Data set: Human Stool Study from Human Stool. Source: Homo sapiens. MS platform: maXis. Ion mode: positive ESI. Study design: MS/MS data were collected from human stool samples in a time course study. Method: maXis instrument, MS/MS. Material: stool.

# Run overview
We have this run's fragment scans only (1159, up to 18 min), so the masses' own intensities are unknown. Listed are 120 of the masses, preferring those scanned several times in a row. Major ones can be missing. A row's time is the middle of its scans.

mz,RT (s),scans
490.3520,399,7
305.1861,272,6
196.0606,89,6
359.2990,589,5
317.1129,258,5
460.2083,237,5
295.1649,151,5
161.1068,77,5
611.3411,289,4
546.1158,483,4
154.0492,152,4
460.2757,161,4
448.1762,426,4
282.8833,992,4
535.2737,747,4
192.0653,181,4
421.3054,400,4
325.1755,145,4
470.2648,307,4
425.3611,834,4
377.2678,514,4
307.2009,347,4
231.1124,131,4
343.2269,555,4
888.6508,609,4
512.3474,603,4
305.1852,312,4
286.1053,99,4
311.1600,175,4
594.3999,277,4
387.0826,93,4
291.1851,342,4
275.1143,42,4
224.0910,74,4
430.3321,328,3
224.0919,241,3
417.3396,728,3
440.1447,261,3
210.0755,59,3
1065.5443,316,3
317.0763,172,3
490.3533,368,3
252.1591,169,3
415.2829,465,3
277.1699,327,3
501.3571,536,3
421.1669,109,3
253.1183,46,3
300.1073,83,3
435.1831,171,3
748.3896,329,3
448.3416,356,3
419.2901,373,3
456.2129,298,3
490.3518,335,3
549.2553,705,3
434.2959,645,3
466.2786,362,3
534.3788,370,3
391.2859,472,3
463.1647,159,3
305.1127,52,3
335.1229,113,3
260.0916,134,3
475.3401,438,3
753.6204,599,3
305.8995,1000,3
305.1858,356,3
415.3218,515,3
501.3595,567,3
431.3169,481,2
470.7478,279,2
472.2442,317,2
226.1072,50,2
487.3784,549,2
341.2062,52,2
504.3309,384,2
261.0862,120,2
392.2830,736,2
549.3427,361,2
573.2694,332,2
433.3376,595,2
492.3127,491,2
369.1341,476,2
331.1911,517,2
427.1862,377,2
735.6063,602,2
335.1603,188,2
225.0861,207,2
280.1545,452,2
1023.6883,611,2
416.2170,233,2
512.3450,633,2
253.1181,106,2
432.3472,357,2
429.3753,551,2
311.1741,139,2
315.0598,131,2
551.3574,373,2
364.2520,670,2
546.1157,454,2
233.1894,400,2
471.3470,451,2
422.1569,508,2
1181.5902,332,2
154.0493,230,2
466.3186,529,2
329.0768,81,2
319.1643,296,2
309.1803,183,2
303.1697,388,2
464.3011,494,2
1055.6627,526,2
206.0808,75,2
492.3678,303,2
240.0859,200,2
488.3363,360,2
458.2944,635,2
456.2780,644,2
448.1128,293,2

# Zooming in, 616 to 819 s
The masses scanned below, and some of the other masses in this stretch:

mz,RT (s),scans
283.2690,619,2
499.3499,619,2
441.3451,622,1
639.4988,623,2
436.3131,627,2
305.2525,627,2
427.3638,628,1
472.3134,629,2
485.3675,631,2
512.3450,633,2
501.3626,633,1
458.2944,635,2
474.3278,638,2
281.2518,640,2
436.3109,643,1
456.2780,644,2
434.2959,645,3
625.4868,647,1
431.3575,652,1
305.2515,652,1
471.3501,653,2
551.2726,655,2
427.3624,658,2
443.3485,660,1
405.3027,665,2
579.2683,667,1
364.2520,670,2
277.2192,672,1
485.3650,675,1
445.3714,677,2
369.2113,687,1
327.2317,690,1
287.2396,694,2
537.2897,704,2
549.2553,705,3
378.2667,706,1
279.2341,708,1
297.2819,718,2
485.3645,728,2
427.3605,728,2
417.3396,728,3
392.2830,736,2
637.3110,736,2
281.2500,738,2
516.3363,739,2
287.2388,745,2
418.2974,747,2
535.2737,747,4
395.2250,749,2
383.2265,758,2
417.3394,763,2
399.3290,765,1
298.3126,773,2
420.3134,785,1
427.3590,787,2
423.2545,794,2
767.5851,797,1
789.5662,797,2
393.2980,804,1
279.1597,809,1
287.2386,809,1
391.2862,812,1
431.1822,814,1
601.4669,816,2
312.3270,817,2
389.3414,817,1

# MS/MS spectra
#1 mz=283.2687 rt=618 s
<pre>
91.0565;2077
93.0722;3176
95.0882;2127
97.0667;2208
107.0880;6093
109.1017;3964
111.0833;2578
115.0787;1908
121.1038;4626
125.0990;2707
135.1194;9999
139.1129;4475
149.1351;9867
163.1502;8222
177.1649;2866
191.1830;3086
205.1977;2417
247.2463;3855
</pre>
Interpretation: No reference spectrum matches. No formula scored well. Precursor loses 2 H2O to 247.2463.

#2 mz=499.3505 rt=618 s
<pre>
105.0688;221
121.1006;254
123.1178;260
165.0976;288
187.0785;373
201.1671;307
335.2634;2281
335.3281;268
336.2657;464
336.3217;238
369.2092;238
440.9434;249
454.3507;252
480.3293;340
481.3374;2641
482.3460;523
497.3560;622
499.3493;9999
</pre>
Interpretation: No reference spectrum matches. No formula scored well. Precursor loses H2O to 481.3374. Low-mass fragments fit 123.1178 C9H15+, 121.1006 C9H13+.

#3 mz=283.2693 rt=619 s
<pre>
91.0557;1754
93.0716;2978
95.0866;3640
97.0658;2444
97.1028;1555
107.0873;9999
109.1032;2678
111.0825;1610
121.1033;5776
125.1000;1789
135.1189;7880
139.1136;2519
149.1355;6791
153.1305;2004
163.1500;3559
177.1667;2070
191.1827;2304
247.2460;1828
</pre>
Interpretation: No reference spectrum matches. No formula scored well.

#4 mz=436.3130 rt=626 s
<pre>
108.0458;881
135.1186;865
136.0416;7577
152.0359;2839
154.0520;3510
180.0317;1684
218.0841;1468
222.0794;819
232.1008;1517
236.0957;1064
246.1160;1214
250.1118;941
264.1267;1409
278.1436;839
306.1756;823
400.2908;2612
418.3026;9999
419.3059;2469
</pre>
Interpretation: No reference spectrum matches. No formula scored well. Precursor loses H2O to 418.3026, 2 H2O to 400.2908.

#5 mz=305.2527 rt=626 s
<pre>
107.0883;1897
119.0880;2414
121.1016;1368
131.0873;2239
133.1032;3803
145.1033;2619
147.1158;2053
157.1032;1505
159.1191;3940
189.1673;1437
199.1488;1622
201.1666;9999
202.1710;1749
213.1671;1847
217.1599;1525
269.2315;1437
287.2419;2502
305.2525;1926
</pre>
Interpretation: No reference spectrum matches. No formula scored well. Precursor loses H2O to 287.2419, 2 H2O to 269.2315.

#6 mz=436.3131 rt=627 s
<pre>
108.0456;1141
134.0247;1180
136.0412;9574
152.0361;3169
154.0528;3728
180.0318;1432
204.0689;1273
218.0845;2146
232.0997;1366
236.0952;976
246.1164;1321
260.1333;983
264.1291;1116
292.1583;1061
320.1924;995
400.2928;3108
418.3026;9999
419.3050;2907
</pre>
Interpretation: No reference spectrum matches. No formula scored well. Precursor loses H2O to 418.3026, 2 H2O to 400.2928.

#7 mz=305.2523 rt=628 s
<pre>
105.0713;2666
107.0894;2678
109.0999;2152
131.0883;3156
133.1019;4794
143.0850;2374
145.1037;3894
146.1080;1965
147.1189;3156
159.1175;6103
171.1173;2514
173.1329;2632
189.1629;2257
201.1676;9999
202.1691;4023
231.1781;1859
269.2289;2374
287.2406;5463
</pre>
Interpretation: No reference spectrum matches. No formula scored well. Precursor loses H2O to 287.2406.

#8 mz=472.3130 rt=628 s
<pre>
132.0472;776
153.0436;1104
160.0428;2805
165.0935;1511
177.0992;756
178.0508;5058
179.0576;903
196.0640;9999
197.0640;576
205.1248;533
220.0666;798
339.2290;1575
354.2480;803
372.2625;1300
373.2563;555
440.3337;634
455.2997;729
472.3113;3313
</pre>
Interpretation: Best ion formula, uncertain: C21H46NO10+. This spectrum alone may not be enough to confirm it. Some main peaks are unassigned, so the spectrum may be mixed.

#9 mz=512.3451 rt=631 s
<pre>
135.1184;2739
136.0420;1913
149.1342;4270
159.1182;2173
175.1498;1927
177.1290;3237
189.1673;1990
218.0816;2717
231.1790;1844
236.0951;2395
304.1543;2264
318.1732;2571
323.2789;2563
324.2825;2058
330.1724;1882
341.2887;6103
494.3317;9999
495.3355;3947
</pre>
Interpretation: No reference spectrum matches. No formula scored well. Precursor loses H2O to 494.3317.

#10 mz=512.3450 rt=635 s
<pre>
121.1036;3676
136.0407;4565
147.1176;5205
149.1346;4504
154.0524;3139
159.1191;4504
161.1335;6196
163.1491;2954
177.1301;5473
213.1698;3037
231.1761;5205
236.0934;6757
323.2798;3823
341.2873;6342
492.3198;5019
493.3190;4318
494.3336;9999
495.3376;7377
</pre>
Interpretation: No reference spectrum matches. No formula scored well. Precursor loses H2O to 494.3336. Low-mass fragments fit 163.1491 C12H19+, 161.1335 C12H17+, 147.1176 C11H15+.

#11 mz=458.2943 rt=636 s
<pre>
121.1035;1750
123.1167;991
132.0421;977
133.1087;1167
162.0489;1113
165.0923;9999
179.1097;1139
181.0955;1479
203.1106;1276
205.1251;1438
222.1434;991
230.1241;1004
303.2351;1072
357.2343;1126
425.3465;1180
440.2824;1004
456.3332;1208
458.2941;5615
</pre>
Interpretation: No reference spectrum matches. No formula scored well. Precursor loses H2O to 440.2824. Low-mass fragments fit 123.1167 C9H15+.

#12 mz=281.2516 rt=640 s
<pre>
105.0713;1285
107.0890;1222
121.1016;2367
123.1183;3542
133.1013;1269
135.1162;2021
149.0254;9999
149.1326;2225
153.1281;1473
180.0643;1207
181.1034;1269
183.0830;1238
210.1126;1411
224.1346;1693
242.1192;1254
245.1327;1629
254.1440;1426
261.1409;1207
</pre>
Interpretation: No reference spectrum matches. No formula scored well.

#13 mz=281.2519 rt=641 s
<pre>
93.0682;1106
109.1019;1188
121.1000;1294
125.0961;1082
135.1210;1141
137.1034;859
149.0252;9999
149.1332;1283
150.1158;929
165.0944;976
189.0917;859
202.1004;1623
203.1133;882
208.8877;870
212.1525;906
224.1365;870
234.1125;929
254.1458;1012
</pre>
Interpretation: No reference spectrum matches. No formula scored well.

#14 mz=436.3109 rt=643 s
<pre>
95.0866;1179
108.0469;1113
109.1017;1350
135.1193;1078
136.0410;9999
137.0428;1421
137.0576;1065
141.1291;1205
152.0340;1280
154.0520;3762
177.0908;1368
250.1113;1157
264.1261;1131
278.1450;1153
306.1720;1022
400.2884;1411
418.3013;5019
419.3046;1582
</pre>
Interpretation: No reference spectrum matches. No formula scored well. Precursor loses H2O to 418.3013, 2 H2O to 400.2884. Low-mass fragments fit 109.1017 C8H13+, 95.0866 C7H11+.

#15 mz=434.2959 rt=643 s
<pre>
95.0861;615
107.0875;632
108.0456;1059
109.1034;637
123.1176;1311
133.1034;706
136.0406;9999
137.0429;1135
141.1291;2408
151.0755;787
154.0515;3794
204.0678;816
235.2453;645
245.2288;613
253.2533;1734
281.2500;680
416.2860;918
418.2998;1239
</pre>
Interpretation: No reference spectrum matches. No formula scored well. Low-mass fragments fit 123.1176 C9H15+, 95.0861 C7H11+.

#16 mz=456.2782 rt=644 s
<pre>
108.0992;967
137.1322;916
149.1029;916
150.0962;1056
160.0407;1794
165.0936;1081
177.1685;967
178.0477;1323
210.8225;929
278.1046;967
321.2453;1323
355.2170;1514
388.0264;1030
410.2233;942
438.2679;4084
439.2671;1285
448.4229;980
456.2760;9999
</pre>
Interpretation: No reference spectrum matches. No formula scored well. Precursor loses H2O to 438.2679. Low-mass fragments fit 137.1322 C10H17+.

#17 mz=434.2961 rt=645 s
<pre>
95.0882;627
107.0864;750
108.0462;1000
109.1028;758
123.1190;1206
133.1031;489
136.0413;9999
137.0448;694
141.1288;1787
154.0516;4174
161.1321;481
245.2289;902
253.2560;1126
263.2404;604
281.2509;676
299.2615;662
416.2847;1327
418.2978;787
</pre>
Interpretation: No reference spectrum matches. No formula scored well. Precursor loses H2O to 416.2847. Low-mass fragments fit 107.0864 C8H11+.

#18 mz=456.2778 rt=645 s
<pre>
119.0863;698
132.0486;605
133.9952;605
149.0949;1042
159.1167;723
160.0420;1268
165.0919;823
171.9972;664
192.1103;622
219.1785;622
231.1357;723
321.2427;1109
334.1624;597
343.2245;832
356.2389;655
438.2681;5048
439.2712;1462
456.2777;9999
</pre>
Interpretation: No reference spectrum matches. No formula scored well. Precursor loses H2O to 438.2681. Low-mass fragments fit 165.0919 C10H13O2+, 159.1167 C12H15+, 119.0863 C9H11+.

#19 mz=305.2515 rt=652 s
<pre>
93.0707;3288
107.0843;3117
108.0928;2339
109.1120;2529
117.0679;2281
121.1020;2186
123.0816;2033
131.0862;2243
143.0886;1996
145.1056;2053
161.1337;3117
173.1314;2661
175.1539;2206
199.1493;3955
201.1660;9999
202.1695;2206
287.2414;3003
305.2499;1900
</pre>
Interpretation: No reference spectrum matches. No formula scored well. Precursor loses H2O to 287.2414. Low-mass fragments fit 93.0707 C7H9+.

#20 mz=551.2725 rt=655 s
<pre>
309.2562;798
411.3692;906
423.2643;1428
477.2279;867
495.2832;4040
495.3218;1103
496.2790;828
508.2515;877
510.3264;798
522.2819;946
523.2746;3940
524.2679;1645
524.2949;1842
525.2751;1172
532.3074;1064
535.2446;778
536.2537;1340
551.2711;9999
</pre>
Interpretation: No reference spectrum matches. No formula scored well. Precursor loses CO to 523.2746.

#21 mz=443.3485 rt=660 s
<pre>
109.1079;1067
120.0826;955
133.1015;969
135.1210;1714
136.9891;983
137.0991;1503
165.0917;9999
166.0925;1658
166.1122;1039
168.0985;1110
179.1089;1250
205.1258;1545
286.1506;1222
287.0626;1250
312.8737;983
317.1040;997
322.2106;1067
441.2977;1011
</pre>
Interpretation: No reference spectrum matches. No formula scored well. Low-mass fragments fit 133.1015 C10H13+.

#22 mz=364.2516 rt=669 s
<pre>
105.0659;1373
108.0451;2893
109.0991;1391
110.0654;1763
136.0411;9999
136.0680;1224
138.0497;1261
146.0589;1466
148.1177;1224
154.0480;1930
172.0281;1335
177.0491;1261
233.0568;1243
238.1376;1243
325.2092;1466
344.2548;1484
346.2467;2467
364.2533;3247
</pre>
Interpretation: Best ion formula, uncertain: C21H34NO4+. A better scan would help confirm this. Some main peaks are unassigned, so the spectrum may be mixed.

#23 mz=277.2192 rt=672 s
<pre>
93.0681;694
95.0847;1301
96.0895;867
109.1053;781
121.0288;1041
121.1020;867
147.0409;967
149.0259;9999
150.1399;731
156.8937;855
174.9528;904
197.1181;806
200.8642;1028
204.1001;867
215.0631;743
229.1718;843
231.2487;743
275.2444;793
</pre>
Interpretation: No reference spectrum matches. No formula scored well.

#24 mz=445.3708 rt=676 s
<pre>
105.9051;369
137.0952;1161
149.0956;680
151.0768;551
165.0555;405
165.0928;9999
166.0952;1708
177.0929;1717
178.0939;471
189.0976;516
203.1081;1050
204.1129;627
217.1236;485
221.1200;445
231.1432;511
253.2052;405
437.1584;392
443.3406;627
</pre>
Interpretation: Ion formula C29H49O3+; adduct and structure open. A better scan would help confirm this. Some main peaks are unassigned, so the spectrum may be mixed.

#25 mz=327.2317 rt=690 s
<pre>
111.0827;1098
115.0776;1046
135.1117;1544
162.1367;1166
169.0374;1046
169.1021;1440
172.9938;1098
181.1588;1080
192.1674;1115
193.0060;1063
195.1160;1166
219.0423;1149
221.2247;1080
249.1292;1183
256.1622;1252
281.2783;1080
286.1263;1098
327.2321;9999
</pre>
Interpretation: Best ion formula, uncertain: C22H31O2+. Some main peaks are unassigned, so the spectrum may be mixed.

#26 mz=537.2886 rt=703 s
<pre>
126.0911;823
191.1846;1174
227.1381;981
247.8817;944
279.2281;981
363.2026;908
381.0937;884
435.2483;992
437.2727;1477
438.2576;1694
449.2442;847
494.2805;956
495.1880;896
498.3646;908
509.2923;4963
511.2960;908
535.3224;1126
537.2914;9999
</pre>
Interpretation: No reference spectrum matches. No formula scored well. Precursor loses CO to 509.2923, HNCO to 494.2805.

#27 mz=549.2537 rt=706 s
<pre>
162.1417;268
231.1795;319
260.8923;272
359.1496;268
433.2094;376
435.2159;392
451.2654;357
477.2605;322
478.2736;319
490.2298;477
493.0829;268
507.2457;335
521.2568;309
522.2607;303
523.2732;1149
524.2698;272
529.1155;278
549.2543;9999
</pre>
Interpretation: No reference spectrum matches. No formula scored well. Precursor loses CO to 521.2568.

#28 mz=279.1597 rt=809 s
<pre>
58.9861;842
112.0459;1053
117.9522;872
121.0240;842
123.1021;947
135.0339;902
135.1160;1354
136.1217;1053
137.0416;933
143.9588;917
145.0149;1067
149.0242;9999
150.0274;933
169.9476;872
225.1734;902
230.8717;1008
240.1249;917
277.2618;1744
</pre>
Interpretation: Ion formula C16H23O4+; adduct and structure open. Estimated probability 0.96. Likely class: Benzene and substituted derivatives.
Peak formulas, by exact mass:
m/z 135.1160 C10H15+
m/z 149.0242 C8H5O3+

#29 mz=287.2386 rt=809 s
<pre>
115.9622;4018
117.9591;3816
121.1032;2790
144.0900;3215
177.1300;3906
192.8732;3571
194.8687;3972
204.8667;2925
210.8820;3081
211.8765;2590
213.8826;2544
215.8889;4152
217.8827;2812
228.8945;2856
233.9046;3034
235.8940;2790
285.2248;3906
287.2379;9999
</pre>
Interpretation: Best ion formula, uncertain: C20H31O+. A better scan would help confirm this. Some main peaks are unassigned, so the spectrum may be mixed.

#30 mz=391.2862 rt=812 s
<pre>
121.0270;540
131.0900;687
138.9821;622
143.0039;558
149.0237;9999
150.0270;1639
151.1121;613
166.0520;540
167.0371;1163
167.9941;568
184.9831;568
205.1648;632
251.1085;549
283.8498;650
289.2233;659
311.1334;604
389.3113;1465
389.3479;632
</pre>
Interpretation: Ion formula C24H39O4+; adduct and structure open. Estimated probability 0.98. Likely class: Benzene and substituted derivatives.
Peak formulas, by exact mass:
m/z 149.0237 C8H5O3+
m/z 151.1121 C10H15O+

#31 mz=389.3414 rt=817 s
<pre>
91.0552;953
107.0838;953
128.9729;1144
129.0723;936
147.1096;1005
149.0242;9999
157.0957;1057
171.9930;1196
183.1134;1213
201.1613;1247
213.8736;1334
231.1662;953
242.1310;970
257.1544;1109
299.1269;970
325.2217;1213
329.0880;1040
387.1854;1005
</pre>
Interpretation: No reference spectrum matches. No formula scored well. Low-mass fragments fit 91.0552 C7H7+.

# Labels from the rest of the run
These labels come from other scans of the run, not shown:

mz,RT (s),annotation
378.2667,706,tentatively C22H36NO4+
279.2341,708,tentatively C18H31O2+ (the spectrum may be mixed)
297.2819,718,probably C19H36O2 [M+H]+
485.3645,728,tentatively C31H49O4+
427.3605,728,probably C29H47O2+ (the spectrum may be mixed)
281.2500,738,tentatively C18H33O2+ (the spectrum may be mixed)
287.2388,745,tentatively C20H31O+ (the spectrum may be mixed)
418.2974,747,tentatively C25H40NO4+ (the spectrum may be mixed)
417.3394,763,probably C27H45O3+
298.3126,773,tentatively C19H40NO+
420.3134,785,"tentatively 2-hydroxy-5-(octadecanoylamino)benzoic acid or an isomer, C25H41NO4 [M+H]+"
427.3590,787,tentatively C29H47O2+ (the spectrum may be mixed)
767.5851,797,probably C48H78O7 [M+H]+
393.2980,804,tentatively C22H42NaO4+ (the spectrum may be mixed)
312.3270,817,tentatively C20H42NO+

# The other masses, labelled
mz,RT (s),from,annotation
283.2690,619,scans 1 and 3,unknown
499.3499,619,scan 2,unknown
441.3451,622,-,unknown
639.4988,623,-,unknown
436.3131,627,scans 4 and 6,unknown
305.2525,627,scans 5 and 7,unknown
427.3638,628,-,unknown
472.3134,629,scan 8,tentatively C21H46NO10+ (the spectrum may be mixed)
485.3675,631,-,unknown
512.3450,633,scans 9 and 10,unknown
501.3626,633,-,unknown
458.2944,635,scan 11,unknown
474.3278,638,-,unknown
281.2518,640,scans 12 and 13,unknown
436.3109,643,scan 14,unknown
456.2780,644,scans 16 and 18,unknown
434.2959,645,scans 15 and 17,unknown
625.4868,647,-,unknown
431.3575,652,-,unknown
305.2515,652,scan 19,unknown
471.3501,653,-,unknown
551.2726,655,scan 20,unknown
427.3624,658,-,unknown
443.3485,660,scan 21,unknown
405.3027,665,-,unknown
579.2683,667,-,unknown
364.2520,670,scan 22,tentatively C21H34NO4+ (the spectrum may be mixed)
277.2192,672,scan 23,unknown
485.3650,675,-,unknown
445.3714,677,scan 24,probably C29H49O3+ (the spectrum may be mixed)
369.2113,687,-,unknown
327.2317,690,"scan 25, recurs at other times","tentatively C22H31O2+ (the spectrum may be mixed) (perhaps background, or a peak's tail)"
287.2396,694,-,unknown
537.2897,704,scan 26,unknown
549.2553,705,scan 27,unknown
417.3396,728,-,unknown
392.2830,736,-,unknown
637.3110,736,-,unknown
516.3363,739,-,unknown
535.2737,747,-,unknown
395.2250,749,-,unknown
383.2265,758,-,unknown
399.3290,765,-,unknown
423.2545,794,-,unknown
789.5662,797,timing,probably [M+Na]+ of the molecule that gives 767.5851 (C48H78O7)
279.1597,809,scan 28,C16H23O4+
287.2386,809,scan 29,tentatively C20H31O+ (the spectrum may be mixed)
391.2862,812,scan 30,C24H39O4+
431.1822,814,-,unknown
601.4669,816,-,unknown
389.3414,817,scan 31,unknown

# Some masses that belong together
- At 797 s, 2 masses probably come from one molecule, C48H78O7: 767.5851 [M+H]+ and 789.5662 [M+Na]+.